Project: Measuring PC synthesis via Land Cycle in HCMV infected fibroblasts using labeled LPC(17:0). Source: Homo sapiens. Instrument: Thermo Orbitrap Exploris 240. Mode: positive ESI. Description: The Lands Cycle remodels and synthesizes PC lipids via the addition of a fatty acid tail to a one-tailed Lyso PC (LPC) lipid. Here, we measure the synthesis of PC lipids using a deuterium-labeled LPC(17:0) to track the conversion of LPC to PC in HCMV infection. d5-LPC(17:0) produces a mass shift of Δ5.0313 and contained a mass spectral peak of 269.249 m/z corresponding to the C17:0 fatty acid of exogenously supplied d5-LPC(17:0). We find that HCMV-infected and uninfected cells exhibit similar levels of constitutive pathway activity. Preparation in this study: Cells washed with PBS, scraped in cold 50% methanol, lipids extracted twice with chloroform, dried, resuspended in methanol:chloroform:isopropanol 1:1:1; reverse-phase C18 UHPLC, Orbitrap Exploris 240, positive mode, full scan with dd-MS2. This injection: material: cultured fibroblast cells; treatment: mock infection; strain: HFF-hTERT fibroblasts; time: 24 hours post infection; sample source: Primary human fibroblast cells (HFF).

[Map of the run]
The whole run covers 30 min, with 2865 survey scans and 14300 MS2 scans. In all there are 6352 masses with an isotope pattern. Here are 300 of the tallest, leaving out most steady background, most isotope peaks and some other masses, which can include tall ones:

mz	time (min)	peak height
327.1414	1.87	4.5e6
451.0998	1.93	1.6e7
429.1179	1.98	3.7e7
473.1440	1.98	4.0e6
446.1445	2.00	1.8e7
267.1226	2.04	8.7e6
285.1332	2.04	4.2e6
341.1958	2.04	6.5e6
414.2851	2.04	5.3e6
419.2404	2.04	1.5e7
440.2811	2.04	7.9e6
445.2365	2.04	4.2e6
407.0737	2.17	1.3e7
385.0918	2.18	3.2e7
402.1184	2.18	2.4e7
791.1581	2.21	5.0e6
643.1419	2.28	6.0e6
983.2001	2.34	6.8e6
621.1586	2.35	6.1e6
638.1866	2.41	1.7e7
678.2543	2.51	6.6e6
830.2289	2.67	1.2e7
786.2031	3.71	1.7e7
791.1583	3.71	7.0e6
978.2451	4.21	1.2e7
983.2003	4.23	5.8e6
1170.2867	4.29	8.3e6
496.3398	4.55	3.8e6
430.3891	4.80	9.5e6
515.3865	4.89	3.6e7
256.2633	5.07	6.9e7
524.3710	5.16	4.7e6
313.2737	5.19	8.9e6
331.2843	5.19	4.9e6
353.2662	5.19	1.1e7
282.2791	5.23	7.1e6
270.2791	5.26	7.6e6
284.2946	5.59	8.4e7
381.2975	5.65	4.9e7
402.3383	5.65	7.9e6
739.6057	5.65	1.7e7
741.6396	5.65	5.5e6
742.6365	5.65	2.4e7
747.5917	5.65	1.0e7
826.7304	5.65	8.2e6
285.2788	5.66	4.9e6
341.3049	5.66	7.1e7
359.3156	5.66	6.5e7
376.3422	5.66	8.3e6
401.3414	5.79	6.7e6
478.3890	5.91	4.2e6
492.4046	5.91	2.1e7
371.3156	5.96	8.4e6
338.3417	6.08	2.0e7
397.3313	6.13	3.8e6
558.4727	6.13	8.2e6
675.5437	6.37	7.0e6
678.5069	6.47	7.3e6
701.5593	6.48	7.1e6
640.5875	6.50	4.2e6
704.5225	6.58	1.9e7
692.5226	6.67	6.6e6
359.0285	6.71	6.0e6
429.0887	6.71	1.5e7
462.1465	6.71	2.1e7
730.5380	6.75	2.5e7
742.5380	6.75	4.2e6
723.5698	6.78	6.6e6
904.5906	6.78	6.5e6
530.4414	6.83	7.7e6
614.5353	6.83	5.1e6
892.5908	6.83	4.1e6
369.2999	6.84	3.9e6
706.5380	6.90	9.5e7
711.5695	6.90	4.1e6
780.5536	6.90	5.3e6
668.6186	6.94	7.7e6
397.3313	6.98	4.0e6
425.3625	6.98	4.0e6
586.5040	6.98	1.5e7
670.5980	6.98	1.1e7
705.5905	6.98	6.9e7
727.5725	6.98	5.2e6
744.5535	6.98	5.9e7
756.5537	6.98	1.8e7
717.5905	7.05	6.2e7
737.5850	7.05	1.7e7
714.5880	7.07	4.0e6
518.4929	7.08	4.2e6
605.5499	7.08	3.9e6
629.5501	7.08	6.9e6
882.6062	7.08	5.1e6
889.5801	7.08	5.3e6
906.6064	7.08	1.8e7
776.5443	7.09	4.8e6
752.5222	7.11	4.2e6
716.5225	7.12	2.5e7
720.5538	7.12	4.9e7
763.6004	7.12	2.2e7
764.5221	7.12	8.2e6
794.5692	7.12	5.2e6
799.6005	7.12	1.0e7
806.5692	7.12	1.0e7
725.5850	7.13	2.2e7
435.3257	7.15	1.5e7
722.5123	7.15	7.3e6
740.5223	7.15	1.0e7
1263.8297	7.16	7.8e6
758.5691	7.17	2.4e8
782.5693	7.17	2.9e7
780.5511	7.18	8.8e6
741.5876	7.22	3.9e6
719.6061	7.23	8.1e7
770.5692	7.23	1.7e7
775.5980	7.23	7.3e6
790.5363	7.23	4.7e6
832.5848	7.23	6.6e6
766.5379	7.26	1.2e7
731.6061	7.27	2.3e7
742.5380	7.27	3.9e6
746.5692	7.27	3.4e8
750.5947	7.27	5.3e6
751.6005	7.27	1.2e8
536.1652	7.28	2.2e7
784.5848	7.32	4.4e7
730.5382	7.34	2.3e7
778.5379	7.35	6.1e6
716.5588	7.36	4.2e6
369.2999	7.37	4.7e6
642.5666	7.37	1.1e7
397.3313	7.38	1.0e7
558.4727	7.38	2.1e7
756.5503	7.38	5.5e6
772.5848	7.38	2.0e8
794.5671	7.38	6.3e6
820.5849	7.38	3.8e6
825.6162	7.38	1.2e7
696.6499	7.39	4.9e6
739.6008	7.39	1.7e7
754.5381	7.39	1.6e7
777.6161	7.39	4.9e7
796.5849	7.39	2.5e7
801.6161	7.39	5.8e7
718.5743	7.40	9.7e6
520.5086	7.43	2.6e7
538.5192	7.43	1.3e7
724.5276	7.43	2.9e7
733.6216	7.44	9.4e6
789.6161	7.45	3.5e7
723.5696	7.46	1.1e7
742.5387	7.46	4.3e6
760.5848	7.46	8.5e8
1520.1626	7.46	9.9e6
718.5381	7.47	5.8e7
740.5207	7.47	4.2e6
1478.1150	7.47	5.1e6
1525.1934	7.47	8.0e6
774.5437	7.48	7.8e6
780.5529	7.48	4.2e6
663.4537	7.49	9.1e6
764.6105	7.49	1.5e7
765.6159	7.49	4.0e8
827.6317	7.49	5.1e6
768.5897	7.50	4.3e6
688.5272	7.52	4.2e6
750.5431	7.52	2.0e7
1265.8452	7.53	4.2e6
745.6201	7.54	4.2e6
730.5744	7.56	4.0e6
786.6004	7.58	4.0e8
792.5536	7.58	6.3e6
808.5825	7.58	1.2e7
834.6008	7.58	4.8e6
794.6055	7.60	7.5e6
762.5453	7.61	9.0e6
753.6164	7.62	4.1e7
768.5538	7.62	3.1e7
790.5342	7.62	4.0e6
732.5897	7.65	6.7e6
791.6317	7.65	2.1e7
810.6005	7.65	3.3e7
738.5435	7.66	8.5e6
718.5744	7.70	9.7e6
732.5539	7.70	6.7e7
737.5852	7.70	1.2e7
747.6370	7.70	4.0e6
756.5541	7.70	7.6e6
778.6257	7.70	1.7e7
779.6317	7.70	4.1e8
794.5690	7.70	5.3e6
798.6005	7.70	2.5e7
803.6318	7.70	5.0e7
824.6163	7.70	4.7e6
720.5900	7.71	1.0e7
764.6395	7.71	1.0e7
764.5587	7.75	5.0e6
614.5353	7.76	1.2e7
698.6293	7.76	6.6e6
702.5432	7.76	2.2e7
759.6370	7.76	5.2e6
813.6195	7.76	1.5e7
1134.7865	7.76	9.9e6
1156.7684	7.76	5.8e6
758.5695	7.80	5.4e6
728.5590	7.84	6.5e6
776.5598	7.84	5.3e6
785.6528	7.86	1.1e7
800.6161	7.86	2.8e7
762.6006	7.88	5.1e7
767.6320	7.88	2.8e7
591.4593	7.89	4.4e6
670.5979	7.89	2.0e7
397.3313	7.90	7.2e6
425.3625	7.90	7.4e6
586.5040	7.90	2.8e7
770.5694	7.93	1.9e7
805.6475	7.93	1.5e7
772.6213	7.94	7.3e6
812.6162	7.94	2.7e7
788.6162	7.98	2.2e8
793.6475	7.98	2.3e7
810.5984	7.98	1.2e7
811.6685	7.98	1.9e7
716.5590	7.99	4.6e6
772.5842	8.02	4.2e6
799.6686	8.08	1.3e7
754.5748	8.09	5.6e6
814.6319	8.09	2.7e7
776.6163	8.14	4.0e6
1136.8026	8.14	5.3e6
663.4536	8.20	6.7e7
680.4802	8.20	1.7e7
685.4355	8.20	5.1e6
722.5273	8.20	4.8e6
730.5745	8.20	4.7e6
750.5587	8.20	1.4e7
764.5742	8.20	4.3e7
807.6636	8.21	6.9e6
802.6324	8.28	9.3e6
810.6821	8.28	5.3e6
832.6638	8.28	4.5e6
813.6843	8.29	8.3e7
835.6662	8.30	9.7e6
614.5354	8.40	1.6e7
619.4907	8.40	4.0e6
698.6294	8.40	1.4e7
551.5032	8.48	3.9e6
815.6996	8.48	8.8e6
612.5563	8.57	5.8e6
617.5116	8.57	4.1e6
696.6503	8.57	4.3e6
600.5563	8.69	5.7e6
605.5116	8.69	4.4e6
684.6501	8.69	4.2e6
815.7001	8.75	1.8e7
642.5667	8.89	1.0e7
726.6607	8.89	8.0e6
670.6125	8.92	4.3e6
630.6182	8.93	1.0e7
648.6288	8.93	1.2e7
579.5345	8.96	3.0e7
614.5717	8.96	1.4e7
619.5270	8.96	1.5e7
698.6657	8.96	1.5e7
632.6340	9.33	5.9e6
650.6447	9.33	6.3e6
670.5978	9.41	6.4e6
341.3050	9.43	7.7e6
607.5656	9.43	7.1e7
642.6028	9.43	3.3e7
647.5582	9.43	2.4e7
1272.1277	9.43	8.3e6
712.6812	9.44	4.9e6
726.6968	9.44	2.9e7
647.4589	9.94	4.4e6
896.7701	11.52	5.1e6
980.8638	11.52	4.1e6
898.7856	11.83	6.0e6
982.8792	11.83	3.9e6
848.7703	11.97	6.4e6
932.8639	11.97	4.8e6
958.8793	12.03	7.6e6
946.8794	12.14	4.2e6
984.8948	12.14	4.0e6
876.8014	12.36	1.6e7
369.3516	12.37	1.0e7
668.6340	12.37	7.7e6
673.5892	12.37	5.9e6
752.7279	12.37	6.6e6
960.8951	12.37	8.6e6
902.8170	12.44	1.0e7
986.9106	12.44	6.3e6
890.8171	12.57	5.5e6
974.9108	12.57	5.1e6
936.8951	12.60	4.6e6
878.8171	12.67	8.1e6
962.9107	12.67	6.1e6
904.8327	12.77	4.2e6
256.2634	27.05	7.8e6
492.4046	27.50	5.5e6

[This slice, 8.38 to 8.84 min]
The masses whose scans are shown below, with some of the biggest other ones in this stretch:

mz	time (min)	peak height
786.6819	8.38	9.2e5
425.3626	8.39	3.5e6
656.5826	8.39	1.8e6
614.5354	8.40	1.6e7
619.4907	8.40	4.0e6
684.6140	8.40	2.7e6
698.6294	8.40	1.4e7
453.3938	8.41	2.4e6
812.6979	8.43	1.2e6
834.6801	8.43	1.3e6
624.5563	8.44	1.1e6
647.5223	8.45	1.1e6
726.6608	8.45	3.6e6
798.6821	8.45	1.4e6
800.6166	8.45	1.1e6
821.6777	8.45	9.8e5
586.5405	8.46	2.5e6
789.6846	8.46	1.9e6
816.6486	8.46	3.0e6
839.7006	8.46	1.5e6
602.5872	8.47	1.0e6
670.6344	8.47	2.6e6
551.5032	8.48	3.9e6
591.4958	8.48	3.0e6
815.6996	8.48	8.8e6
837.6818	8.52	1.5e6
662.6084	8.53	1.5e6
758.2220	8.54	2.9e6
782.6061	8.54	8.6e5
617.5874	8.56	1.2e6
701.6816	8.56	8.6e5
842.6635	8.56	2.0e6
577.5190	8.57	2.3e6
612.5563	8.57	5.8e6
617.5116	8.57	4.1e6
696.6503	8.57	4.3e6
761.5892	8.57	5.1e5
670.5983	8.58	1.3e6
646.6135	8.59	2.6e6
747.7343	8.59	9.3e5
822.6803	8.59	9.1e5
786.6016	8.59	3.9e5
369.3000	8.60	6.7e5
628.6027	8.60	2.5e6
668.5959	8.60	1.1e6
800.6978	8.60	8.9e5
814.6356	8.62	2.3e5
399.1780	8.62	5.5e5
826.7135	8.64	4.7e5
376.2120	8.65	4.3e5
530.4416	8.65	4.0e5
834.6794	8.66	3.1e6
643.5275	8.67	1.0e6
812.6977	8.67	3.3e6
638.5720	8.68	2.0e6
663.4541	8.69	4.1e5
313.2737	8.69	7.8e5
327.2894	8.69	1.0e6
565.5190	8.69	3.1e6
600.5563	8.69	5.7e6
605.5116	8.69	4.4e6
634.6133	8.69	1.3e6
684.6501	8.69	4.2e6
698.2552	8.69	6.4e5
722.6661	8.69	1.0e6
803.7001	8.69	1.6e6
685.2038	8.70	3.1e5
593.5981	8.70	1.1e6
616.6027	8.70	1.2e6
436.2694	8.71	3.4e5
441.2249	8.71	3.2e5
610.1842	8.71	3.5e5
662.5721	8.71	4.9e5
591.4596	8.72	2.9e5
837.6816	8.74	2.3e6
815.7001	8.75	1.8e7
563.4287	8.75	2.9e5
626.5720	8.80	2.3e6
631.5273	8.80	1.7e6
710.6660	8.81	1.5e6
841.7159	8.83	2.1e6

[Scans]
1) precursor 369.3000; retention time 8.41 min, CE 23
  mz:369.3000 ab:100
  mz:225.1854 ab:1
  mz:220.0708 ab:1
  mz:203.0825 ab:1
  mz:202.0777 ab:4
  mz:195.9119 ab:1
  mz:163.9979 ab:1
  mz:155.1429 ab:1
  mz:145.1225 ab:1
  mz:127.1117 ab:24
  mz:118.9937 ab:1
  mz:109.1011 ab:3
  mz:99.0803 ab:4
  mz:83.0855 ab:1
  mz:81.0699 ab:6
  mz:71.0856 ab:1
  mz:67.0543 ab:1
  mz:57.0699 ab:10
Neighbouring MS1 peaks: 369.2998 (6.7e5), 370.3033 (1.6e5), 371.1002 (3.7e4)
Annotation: The ion is C22H41O4+. Class: Fatty Acyls.
Annotated peaks:
- 57.0699 = C4H9+
- 67.0543 = C5H7+
- 81.0699 = C6H9+
- 99.0803 = C6H11O+
- 109.1011 = C8H13+
- 127.1117 = C8H15O+
- 155.1429 = C10H19O+
- 225.1854 = C14H25O2+
- 369.3000 = C22H41O4+ (precursor)

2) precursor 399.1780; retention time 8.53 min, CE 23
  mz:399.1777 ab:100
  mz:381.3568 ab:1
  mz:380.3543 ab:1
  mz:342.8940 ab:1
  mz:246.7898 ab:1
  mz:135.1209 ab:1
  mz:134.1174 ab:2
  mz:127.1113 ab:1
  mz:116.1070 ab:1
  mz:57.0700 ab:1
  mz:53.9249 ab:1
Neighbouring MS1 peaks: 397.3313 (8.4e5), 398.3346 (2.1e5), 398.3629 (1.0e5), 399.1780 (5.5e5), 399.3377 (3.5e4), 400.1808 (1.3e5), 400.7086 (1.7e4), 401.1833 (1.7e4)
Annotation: Ion formula probably C21H28NaO6+. This ion alone may not settle the call.

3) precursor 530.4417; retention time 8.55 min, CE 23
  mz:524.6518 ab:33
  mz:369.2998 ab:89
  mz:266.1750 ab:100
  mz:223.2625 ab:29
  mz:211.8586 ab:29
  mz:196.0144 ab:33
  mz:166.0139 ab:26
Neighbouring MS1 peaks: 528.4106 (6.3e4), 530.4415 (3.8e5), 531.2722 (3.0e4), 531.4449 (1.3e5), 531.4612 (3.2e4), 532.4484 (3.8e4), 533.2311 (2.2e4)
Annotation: Ion formula probably C30H60NO6+.
Annotated peaks:
- 266.1750 = C15H24NO3+
- 369.2998 = C22H41O4+

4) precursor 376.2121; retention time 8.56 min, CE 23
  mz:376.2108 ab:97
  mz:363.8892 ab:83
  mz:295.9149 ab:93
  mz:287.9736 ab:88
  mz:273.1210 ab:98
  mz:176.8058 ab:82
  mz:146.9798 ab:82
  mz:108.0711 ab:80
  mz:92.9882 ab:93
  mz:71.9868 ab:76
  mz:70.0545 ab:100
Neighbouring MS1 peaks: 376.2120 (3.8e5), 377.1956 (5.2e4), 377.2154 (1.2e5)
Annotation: Ion formula probably C21H30NO5+. This scan alone may not settle the call. Much of the strong signal is not assigned to this ion.

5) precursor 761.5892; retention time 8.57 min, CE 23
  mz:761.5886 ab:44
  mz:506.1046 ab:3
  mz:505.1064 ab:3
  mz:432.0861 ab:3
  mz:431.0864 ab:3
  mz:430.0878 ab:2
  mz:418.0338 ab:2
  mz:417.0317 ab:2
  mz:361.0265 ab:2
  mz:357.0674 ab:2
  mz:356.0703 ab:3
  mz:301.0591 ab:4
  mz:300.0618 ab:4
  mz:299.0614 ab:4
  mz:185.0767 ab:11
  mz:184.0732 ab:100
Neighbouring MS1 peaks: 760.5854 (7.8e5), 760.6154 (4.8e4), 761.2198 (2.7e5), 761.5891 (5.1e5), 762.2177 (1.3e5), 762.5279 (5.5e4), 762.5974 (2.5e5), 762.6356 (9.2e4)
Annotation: [M+H]+ of PC 34:1, C42H82NO8P. What was isolated is the M+1 isotope of that ion.

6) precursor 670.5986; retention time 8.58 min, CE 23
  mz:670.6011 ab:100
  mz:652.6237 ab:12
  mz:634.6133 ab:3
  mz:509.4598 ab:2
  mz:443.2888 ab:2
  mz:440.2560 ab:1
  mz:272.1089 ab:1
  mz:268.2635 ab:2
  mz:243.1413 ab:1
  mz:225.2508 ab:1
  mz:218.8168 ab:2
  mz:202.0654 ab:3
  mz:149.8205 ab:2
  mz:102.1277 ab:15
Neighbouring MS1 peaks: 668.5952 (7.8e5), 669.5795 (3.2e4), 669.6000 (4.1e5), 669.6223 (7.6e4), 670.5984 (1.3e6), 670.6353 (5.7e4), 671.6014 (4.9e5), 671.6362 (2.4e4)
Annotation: Reads as inorganic or metal-containing ion.

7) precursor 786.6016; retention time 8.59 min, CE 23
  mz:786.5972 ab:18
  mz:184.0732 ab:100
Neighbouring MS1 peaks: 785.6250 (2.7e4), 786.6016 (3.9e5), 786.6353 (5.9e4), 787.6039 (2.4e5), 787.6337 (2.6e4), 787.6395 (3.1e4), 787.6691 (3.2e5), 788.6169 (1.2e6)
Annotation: The ion is C44H85NO8P+. Class: Glycerophospholipids.
Annotated peaks:
- 184.0732 = C5H15NO4P+
- 786.5972 = C44H85NO8P+ (precursor)

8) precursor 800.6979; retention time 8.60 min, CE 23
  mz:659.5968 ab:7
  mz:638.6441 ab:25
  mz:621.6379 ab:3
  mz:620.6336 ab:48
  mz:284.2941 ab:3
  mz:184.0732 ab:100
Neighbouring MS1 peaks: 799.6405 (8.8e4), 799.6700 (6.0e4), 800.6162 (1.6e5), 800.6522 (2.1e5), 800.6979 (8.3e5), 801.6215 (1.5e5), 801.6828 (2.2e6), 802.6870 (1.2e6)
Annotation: Neutral losses: C6H10O5 to 638.6441, C6H12O6 to 620.6336.

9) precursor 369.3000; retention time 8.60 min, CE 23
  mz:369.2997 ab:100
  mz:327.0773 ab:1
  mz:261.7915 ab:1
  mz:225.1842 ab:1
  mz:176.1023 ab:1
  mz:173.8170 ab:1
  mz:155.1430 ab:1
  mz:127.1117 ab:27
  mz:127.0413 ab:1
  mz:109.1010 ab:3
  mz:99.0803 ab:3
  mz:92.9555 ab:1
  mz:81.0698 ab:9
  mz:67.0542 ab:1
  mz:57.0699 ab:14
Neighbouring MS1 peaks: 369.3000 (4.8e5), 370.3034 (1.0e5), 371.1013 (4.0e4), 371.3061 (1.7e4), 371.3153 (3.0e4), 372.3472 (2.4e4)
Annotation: The ion is C22H41O4+. Class: Fatty Acyls. May be an in-source fragment.
Annotated peaks:
- 57.0699 = C4H9+
- 67.0542 = C5H7+
- 81.0698 = C6H9+
- 99.0803 = C6H11O+
- 109.1010 = C8H13+
- 127.1117 = C8H15O+
- 155.1430 = C10H19O+
- 225.1842 = C14H25O2+
- 369.2997 = C22H41O4+ (precursor)

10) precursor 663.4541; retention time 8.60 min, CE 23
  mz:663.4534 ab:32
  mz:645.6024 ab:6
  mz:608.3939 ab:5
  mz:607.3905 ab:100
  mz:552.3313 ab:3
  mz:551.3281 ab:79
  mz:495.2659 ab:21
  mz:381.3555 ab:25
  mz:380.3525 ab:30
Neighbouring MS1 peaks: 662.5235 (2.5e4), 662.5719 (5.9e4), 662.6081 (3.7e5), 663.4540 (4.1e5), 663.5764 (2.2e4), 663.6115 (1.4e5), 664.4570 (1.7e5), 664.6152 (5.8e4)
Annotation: Likely Tris(2,4-di-tert-butylphenyl)phosphate, CC(C)(C)c1ccc(OP(=O)(Oc2ccc(C(C)(C)C)cc2C(C)(C)C)Oc2ccc(C(C)(C)C)cc2C(C)(C)C)c(C(C)(C)C)c1 (C42H63O4P, [M+H]+). Class: Organic phosphoric acids and derivatives.
Annotated peaks:
- 495.2659 = C30H40O4P+
- 551.3281 = C34H48O4P+
- 607.3905 = C38H56O4P+ loss of C4H8
- 663.4534 = C42H64O4P+ (precursor)
Ranked candidates for C42H63O4P [M+H]+:
- Tris(2,4-di-tert-butylphenyl)phosphate, CC(C)(C)c1ccc(OP(=O)(Oc2ccc(C(C)(C)C)cc2C(C)(C)C)Oc2ccc(C(C)(C)C)cc2C(C)(C)C)c(C(C)(C)C)c1: 0.78
- something else: 0.22

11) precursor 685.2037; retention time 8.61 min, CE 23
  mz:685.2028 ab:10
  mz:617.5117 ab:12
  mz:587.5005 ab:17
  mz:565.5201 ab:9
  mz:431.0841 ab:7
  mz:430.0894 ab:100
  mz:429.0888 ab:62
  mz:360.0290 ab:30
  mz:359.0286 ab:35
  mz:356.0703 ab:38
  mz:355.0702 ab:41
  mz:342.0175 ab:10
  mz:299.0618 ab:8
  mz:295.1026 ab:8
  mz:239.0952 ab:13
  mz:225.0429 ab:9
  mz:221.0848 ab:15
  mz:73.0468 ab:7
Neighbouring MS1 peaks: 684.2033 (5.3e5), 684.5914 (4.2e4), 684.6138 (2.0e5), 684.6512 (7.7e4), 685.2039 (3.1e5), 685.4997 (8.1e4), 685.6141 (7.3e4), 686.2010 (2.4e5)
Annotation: Reads as siloxane background ion. The spectrum may be mixed.

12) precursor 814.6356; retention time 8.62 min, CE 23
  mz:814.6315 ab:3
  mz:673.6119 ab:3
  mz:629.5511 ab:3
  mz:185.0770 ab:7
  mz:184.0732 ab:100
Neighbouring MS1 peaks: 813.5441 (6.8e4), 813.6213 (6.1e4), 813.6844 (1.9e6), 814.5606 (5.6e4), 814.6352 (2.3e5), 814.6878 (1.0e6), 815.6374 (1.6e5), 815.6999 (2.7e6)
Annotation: Likely formula C46H88NO8P ([M+H]+, ion C46H89NO8P+). Class: Glycerophospholipids.
Annotated peaks:
- 184.0732 = C5H15NO4P+
- 814.6315 = C46H89NO8P+ (precursor)

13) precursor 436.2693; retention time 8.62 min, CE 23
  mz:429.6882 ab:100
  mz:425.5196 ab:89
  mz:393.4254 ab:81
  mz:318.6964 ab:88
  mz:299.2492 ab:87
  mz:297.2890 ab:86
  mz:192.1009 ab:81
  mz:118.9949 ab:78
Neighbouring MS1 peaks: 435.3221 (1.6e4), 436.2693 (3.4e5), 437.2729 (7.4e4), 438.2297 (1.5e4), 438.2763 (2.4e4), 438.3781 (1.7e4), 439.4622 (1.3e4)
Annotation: Ion formula probably C24H38NO6+. This scan alone may not settle the call. Much of the strong signal is not assigned to this ion.

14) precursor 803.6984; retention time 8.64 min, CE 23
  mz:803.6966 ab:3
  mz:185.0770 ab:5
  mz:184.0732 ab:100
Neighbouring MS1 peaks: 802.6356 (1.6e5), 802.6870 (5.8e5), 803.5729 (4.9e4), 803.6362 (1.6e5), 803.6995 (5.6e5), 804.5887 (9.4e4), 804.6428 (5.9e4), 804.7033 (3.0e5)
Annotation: Likely formula C46H95N2O6P ([M+H]+, ion C46H96N2O6P+).
Annotated peaks:
- 184.0732 = C5H15NO4P+
- 803.6966 = C46H96N2O6P+ (precursor)

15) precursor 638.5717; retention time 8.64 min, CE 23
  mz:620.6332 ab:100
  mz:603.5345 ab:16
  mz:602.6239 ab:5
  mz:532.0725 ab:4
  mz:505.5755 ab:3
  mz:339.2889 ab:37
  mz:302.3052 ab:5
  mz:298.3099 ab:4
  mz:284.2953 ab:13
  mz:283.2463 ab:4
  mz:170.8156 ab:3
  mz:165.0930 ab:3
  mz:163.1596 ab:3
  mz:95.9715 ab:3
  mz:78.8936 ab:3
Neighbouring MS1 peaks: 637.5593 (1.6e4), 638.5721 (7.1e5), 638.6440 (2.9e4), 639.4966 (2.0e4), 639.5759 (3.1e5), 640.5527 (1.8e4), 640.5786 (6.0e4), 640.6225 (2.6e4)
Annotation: diacylglycerol; DG 18:1_18:1; C39H72O5; [M+NH4]+. Double-bond positions are not determined.
Annotated peaks:
- 284.2953 = C18H38NO+
- 302.3052 = C18H40NO2+
- 339.2889 = C21H39O3+
- 603.5345 = C39H71O4+ loss of H2O + NH3

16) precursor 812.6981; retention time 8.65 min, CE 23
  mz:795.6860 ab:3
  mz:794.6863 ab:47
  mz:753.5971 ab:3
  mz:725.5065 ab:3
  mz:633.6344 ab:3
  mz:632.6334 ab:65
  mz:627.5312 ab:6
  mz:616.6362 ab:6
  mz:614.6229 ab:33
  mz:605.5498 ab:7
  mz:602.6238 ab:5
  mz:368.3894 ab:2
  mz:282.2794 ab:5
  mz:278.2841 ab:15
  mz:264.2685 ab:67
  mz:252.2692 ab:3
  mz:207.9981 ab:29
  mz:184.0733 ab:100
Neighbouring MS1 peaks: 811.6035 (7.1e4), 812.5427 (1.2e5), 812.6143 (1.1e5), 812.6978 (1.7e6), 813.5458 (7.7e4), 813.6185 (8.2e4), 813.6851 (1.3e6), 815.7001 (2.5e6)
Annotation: [M+H]+ of HexCer 18:1;O2/24:0, C48H93NO8 (rule-based lipid annotation). Double-bond positions are not determined.
Annotated peaks:
- 264.2685 = C18H34N+
- 278.2841 = C19H36N+
- 282.2794 = C18H36NO+
- 602.6238 = C41H80NO+
- 605.5498 = C39H73O4+
- 614.6229 = C42H80NO+
- 632.6334 = C42H82NO2+
- 794.6863 = C48H92NO7+ loss of H2O

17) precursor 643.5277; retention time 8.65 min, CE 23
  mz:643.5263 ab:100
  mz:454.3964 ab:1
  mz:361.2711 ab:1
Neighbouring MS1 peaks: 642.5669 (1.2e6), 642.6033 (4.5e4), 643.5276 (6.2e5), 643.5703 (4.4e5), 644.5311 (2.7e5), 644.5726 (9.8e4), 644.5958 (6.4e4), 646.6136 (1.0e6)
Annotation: Elutes with scan 15, and together they fit one molecule, C39H72O5, as [M+NH4]+ there and [M+Na]+ here. So this ion is probably C39H72NaO5+.
Annotated peaks:
- 361.2711 = C21H38NaO3+
- 643.5263 = C39H72NaO5+ (precursor)

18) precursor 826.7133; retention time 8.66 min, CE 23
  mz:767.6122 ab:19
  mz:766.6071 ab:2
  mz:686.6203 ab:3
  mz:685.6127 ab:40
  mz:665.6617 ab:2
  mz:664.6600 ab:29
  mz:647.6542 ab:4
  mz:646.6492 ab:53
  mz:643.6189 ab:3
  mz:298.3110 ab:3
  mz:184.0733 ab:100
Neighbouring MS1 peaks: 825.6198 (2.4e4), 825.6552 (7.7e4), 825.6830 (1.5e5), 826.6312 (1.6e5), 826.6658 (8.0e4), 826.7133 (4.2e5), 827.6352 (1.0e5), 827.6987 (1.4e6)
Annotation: Neutral losses: C6H10O5 to 664.6600, C6H12O6 to 646.6492.

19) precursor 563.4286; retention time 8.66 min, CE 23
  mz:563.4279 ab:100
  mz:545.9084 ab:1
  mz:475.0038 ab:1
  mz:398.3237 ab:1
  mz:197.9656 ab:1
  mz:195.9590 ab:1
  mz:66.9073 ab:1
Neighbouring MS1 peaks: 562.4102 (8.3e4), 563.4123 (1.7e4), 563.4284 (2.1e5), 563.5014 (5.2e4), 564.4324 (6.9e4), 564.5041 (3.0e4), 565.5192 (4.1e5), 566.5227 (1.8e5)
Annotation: Ion formula probably C32H60NaO6+. This scan alone may not settle the call.

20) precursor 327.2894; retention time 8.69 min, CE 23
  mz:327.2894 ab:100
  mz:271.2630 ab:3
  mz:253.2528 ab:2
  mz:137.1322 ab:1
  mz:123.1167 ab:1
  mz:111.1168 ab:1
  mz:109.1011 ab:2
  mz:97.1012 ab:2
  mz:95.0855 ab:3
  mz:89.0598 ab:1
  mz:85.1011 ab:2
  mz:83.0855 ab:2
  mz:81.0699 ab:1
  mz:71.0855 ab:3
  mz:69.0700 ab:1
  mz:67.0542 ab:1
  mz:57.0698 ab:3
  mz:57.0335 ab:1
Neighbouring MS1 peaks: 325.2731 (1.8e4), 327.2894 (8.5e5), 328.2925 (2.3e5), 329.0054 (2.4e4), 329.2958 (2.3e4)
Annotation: The ion is C20H39O3+. Class: Glycerolipids.
Annotated peaks:
- 57.0335 = C3H5O+
- 57.0698 = C4H9+
- 67.0542 = C5H7+
- 69.0700 = C5H9+
- 71.0855 = C5H11+
- 81.0699 = C6H9+
- 83.0855 = C6H11+
- 85.1011 = C6H13+
- 95.0855 = C7H11+
- 97.1012 = C7H13+
- 109.1011 = C8H13+
- 111.1168 = C8H15+
- 123.1167 = C9H15+
- 137.1322 = C10H17+
- 253.2528 = C17H33O+ loss of C3H6O2
- 271.2630 = C17H35O2+ loss of C3H4O
- 327.2894 = C20H39O3+ (precursor)

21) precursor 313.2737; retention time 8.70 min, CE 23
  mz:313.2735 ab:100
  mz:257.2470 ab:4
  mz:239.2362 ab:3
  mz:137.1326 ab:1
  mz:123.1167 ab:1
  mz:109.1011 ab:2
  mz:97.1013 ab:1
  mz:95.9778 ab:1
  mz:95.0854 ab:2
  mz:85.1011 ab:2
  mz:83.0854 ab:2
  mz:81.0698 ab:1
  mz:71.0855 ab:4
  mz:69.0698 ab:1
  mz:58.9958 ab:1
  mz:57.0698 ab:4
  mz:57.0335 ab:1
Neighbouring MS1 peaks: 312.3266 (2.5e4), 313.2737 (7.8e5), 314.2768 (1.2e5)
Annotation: The ion is C19H37O3+. Class: Glycerolipids. May be an in-source fragment.
Annotated peaks:
- 57.0335 = C3H5O+
- 57.0698 = C4H9+
- 69.0698 = C5H9+
- 71.0855 = C5H11+
- 81.0698 = C6H9+
- 83.0854 = C6H11+
- 85.1011 = C6H13+
- 95.0854 = C7H11+
- 97.1013 = C7H13+
- 109.1011 = C8H13+
- 123.1167 = C9H15+
- 137.1326 = C10H17+
- 239.2362 = C16H31O+ loss of C3H6O2
- 257.2470 = C16H33O2+ loss of C3H4O
- 313.2735 = C19H37O3+ (precursor)

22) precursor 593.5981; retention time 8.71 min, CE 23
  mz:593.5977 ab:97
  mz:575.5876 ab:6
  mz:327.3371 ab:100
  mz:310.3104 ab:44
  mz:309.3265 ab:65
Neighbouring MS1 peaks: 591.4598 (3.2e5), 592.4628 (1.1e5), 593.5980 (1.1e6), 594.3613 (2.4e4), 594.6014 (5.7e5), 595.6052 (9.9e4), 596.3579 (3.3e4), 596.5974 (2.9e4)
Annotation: [M+H]+ of C38H76N2O2; a weak lead is CCCCCCCCCCCCCCCCCC(=O)NCCNC(=O)CCCCCCCCCCCCCCCCC or something close to it. Class: Fatty Acyls.
Annotated peaks:
- 309.3265 = C20H41N2+
- 310.3104 = C20H40NO+
- 327.3371 = C20H43N2O+
- 575.5876 = C38H75N2O+ loss of H2O
- 593.5977 = C38H77N2O2+ (precursor)

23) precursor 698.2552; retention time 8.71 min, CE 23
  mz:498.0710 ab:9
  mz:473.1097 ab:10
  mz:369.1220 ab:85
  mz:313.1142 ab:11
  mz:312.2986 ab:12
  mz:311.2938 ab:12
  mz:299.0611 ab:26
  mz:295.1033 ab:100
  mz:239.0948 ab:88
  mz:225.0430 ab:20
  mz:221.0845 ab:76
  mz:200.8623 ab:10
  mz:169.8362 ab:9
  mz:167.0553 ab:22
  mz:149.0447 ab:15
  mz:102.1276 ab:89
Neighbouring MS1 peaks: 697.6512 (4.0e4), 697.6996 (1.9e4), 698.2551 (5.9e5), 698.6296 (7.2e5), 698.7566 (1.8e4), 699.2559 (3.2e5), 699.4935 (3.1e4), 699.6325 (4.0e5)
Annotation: No confident match or formula. The spectrum may be mixed.

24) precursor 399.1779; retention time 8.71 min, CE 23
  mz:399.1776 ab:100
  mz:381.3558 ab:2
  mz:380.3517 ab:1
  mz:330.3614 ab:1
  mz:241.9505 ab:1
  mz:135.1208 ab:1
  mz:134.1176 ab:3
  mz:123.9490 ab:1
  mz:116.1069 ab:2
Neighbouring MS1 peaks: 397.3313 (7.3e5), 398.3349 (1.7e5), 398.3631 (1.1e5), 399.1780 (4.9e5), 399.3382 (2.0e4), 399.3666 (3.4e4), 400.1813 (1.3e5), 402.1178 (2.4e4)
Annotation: Ion formula probably C21H28NaO6+. This ion alone may not settle the call.

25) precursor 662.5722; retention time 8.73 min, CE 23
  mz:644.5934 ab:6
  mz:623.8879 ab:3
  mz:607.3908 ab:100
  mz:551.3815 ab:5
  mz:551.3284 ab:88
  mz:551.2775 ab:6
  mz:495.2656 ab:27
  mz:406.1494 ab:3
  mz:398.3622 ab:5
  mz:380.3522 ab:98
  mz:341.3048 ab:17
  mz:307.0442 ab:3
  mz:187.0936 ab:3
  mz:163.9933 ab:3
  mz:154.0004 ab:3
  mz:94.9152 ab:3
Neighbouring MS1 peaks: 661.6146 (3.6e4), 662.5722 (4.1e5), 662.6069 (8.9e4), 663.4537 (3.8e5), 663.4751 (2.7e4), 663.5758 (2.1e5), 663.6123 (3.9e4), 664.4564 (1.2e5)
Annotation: The ion is C41H76NO5+. Much of the strong signal is not assigned to this ion.

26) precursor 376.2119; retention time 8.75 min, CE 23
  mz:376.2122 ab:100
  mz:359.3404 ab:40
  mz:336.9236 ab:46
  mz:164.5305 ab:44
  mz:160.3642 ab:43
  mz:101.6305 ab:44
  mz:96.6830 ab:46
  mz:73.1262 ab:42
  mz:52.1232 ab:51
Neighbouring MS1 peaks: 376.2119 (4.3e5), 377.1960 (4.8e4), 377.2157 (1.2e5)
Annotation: Ion formula probably C21H30NO5+. This ion alone may not settle the call. Much of the strong signal is not assigned to this ion.

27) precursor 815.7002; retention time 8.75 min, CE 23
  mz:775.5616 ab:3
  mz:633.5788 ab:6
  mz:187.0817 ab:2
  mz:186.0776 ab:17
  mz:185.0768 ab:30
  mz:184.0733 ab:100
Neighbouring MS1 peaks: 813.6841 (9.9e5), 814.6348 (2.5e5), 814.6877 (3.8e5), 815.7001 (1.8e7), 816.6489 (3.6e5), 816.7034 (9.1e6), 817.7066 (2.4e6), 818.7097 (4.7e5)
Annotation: SM 42:1;O2, C47H95N2O6P, [M+H]+; sphingomyelin by its class-specific fragments.
Annotated peaks:
- 184.0733 = C5H15NO4P+

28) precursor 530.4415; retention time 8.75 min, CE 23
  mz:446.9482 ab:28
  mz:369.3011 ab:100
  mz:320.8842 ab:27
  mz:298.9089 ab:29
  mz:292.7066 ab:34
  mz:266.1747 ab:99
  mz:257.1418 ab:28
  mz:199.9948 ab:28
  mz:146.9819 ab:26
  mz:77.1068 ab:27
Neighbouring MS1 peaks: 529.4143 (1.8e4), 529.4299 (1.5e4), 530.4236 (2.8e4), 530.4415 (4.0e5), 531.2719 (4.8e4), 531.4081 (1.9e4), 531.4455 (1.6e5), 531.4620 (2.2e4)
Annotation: The ion is C30H60NO6+. This scan alone may not settle the call.

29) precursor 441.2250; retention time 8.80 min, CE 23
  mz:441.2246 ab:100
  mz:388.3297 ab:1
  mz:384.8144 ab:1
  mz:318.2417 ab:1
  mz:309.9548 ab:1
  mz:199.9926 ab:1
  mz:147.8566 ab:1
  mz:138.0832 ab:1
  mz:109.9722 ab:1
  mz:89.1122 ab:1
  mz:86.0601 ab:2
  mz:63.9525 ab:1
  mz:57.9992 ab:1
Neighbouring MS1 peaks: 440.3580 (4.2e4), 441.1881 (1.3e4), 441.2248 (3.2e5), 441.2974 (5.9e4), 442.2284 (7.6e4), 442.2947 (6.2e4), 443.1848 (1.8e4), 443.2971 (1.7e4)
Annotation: Ion formula probably C24H34NaO6+. This ion alone may not settle the call.

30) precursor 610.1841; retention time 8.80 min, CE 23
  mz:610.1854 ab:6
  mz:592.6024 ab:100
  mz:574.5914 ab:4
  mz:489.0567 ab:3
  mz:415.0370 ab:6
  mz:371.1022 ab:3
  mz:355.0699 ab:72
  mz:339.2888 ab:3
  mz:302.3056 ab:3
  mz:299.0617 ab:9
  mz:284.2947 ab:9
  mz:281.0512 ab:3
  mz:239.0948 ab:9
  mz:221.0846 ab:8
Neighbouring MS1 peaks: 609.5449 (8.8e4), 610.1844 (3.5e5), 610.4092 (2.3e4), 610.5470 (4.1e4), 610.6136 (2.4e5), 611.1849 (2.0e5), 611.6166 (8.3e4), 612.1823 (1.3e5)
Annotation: Reads as siloxane background ion. The spectrum may be mixed.

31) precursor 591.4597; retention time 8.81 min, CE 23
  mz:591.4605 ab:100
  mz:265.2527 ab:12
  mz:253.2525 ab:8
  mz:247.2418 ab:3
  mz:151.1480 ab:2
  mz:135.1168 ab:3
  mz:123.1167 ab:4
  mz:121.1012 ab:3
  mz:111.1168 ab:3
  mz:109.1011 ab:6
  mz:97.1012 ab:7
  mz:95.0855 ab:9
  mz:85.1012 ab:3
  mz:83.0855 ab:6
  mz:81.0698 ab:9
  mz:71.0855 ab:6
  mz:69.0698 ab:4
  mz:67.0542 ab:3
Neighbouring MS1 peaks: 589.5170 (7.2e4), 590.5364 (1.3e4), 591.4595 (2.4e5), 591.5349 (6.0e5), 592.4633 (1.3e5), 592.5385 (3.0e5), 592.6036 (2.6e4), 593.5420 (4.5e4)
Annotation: Ion formula probably C34H64NaO6+. The spectrum may be mixed.
Annotated peaks:
- 67.0542 = C5H7+
- 69.0698 = C5H9+
- 71.0855 = C5H11+
- 81.0698 = C6H9+
- 83.0855 = C6H11+
- 85.1012 = C6H13+
- 95.0855 = C7H11+
- 97.1012 = C7H13+
- 109.1011 = C8H13+
- 111.1168 = C8H15+
- 121.1012 = C9H13+
- 123.1167 = C9H15+
- 135.1168 = C10H15+
- 151.1480 = C11H19+
- 247.2418 = C18H31+
- 253.2525 = C17H33O+
- 265.2527 = C18H33O+
- 591.4605 = C34H64NaO6+ (precursor)

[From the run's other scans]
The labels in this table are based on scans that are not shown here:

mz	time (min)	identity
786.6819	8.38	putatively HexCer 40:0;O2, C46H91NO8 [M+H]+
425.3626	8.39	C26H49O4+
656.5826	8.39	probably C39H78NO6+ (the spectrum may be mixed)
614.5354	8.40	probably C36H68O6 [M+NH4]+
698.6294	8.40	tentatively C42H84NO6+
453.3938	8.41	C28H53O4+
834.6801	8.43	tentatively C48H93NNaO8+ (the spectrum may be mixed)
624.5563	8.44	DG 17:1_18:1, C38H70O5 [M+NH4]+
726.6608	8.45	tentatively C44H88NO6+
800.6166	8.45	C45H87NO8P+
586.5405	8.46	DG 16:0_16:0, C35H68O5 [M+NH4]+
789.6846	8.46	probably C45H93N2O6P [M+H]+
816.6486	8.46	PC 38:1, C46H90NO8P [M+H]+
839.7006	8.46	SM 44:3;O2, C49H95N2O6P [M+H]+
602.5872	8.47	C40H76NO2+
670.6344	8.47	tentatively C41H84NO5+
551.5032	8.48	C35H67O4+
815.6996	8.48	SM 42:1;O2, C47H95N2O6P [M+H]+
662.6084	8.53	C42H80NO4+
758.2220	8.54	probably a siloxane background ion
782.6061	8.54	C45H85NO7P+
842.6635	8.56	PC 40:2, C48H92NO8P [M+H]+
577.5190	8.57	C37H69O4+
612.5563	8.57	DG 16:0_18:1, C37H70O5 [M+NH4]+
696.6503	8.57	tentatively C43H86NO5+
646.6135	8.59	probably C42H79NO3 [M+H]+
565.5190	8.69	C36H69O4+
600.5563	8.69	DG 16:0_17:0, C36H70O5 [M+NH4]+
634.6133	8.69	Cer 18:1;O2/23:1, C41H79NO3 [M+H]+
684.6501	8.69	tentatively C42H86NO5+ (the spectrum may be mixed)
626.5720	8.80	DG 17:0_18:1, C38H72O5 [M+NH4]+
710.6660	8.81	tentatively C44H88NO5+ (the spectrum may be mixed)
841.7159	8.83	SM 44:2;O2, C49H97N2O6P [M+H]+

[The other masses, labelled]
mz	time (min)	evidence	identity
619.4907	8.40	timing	probably [M+Na]+ of the molecule that gives 614.5354 (C36H68O6)
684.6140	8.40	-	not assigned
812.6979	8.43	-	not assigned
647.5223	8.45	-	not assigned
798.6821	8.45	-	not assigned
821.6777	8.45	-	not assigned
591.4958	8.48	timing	probably [M+Na]+ of the molecule that gives 586.5405 (DG 16:0_16:0)
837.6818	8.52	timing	probably [M+Na]+ of the molecule that gives 815.6996 (SM 42:1;O2)
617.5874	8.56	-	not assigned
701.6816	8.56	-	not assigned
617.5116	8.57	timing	probably [M+Na]+ of the molecule that gives 612.5563 (DG 16:0_18:1)
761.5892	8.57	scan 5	perhaps an isotope peak of C42H83NO8P+
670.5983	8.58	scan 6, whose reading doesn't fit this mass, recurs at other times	not assigned (perhaps background, or a peak's tail)
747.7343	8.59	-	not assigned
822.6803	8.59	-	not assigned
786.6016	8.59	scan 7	C44H85NO8P+
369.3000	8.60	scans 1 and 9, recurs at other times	C22H41O4+ (perhaps background, or a peak's tail)
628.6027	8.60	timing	probably [M+H-H2O]+ of the molecule that gives 646.6135 (C42H79NO3)
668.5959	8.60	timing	probably [M+Na]+ of the molecule that gives 646.6135 (C42H79NO3)
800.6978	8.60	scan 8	not assigned
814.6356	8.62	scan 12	probably C46H88NO8P [M+H]+
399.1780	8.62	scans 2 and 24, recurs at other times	tentatively C21H28NaO6+ (perhaps background, or a peak's tail)
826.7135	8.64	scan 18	not assigned
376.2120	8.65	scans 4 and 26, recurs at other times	tentatively C21H30NO5+ (the spectrum may be mixed) (perhaps background, or a peak's tail)
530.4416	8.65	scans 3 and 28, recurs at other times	tentatively C30H60NO6+ (perhaps background, or a peak's tail)
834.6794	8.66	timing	probably [M+Na]+ of the molecule that gives 812.6977 (HexCer 18:1;O2/24:0)
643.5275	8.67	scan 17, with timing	probably [M+Na]+ of the molecule that gives 638.5720 (DG 18:1_18:1)
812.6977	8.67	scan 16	HexCer 18:1;O2/24:0, C48H93NO8 [M+H]+
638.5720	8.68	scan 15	DG 18:1_18:1, C39H72O5 [M+NH4]+
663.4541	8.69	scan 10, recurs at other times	likely Tris(2,4-di-tert-butylphenyl)phosphate, C42H63O4P [M+H]+, usually a lab contaminant (perhaps background, or a peak's tail)
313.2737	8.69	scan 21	C19H37O3+
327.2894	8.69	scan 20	C20H39O3+
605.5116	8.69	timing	probably [M+Na]+ of the molecule that gives 600.5563 (DG 16:0_17:0)
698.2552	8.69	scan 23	not assigned
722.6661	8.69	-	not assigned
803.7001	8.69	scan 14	probably C46H95N2O6P [M+H]+
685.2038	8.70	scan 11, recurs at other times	probably a siloxane background ion (perhaps background, or a peak's tail)
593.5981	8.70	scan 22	tentatively CCCCCCCCCCCCCCCCCC(=O)NCCNC(=O)CCCCCCCCCCCCCCCCC or an isomer, C38H76N2O2 [M+H]+, usually a lab contaminant
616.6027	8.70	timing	probably [M+H-H2O]+ of the molecule that gives 634.6133 (Cer 18:1;O2/23:1)
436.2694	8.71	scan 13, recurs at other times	tentatively C24H38NO6+ (the spectrum may be mixed) (perhaps background, or a peak's tail)
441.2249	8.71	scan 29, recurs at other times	tentatively C24H34NaO6+ (perhaps background, or a peak's tail)
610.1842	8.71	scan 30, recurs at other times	probably a siloxane background ion (perhaps background, or a peak's tail)
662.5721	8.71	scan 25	probably C41H76NO5+ (the spectrum may be mixed)
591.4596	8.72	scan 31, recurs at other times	tentatively C34H64NaO6+ (the spectrum may be mixed) (perhaps background, or a peak's tail)
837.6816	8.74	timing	probably [M+Na]+ of the molecule that gives 815.7001 (SM 42:1;O2)
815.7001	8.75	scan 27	SM 42:1;O2, C47H95N2O6P [M+H]+
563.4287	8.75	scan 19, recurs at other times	tentatively C32H60NaO6+ (perhaps background, or a peak's tail)
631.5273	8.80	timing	probably [M+Na]+ of the molecule that gives 626.5720 (DG 17:0_18:1)

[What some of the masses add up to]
- At 8.40 min, 2 masses probably come from one molecule, C36H68O6: 614.5354 [M+NH4]+ and 619.4907 [M+Na]+.
- At 8.46 min, 2 masses probably come from one molecule, DG 16:0_16:0 (C35H68O5): 586.5405 [M+NH4]+ and 591.4958 [M+Na]+.
- At 8.48 min, 2 masses probably come from one molecule, SM 42:1;O2 (C47H95N2O6P): 815.6996 [M+H]+ and 837.6818 [M+Na]+.
- At 8.57 min, 2 masses probably come from one molecule, DG 16:0_18:1 (C37H70O5): 612.5563 [M+NH4]+ and 617.5116 [M+Na]+.
- At 8.59 min, 3 masses probably come from one molecule, C42H79NO3: 646.6135 [M+H]+, 668.5959 [M+Na]+ and 628.6027 [M+H-H2O]+.
- At 8.67 min, 2 masses probably come from one molecule, HexCer 18:1;O2/24:0 (C48H93NO8): 812.6977 [M+H]+ and 834.6794 [M+Na]+.
- At 8.68 min, 2 masses probably come from one molecule, DG 18:1_18:1 (C39H72O5): 638.5720 [M+NH4]+ and 643.5275 [M+Na]+.
- At 8.69 min, 2 masses probably come from one molecule, DG 16:0_17:0 (C36H70O5): 600.5563 [M+NH4]+ and 605.5116 [M+Na]+.
- At 8.69 min, 2 masses probably come from one molecule, Cer 18:1;O2/23:1 (C41H79NO3): 634.6133 [M+H]+ and 616.6027 [M+H-H2O]+.
- At 8.75 min, 2 masses probably come from one molecule, SM 42:1;O2 (C47H95N2O6P): 815.7001 [M+H]+ and 837.6816 [M+Na]+.
- At 8.80 min, 2 masses probably come from one molecule, DG 17:0_18:1 (C38H72O5): 626.5720 [M+NH4]+ and 631.5273 [M+Na]+.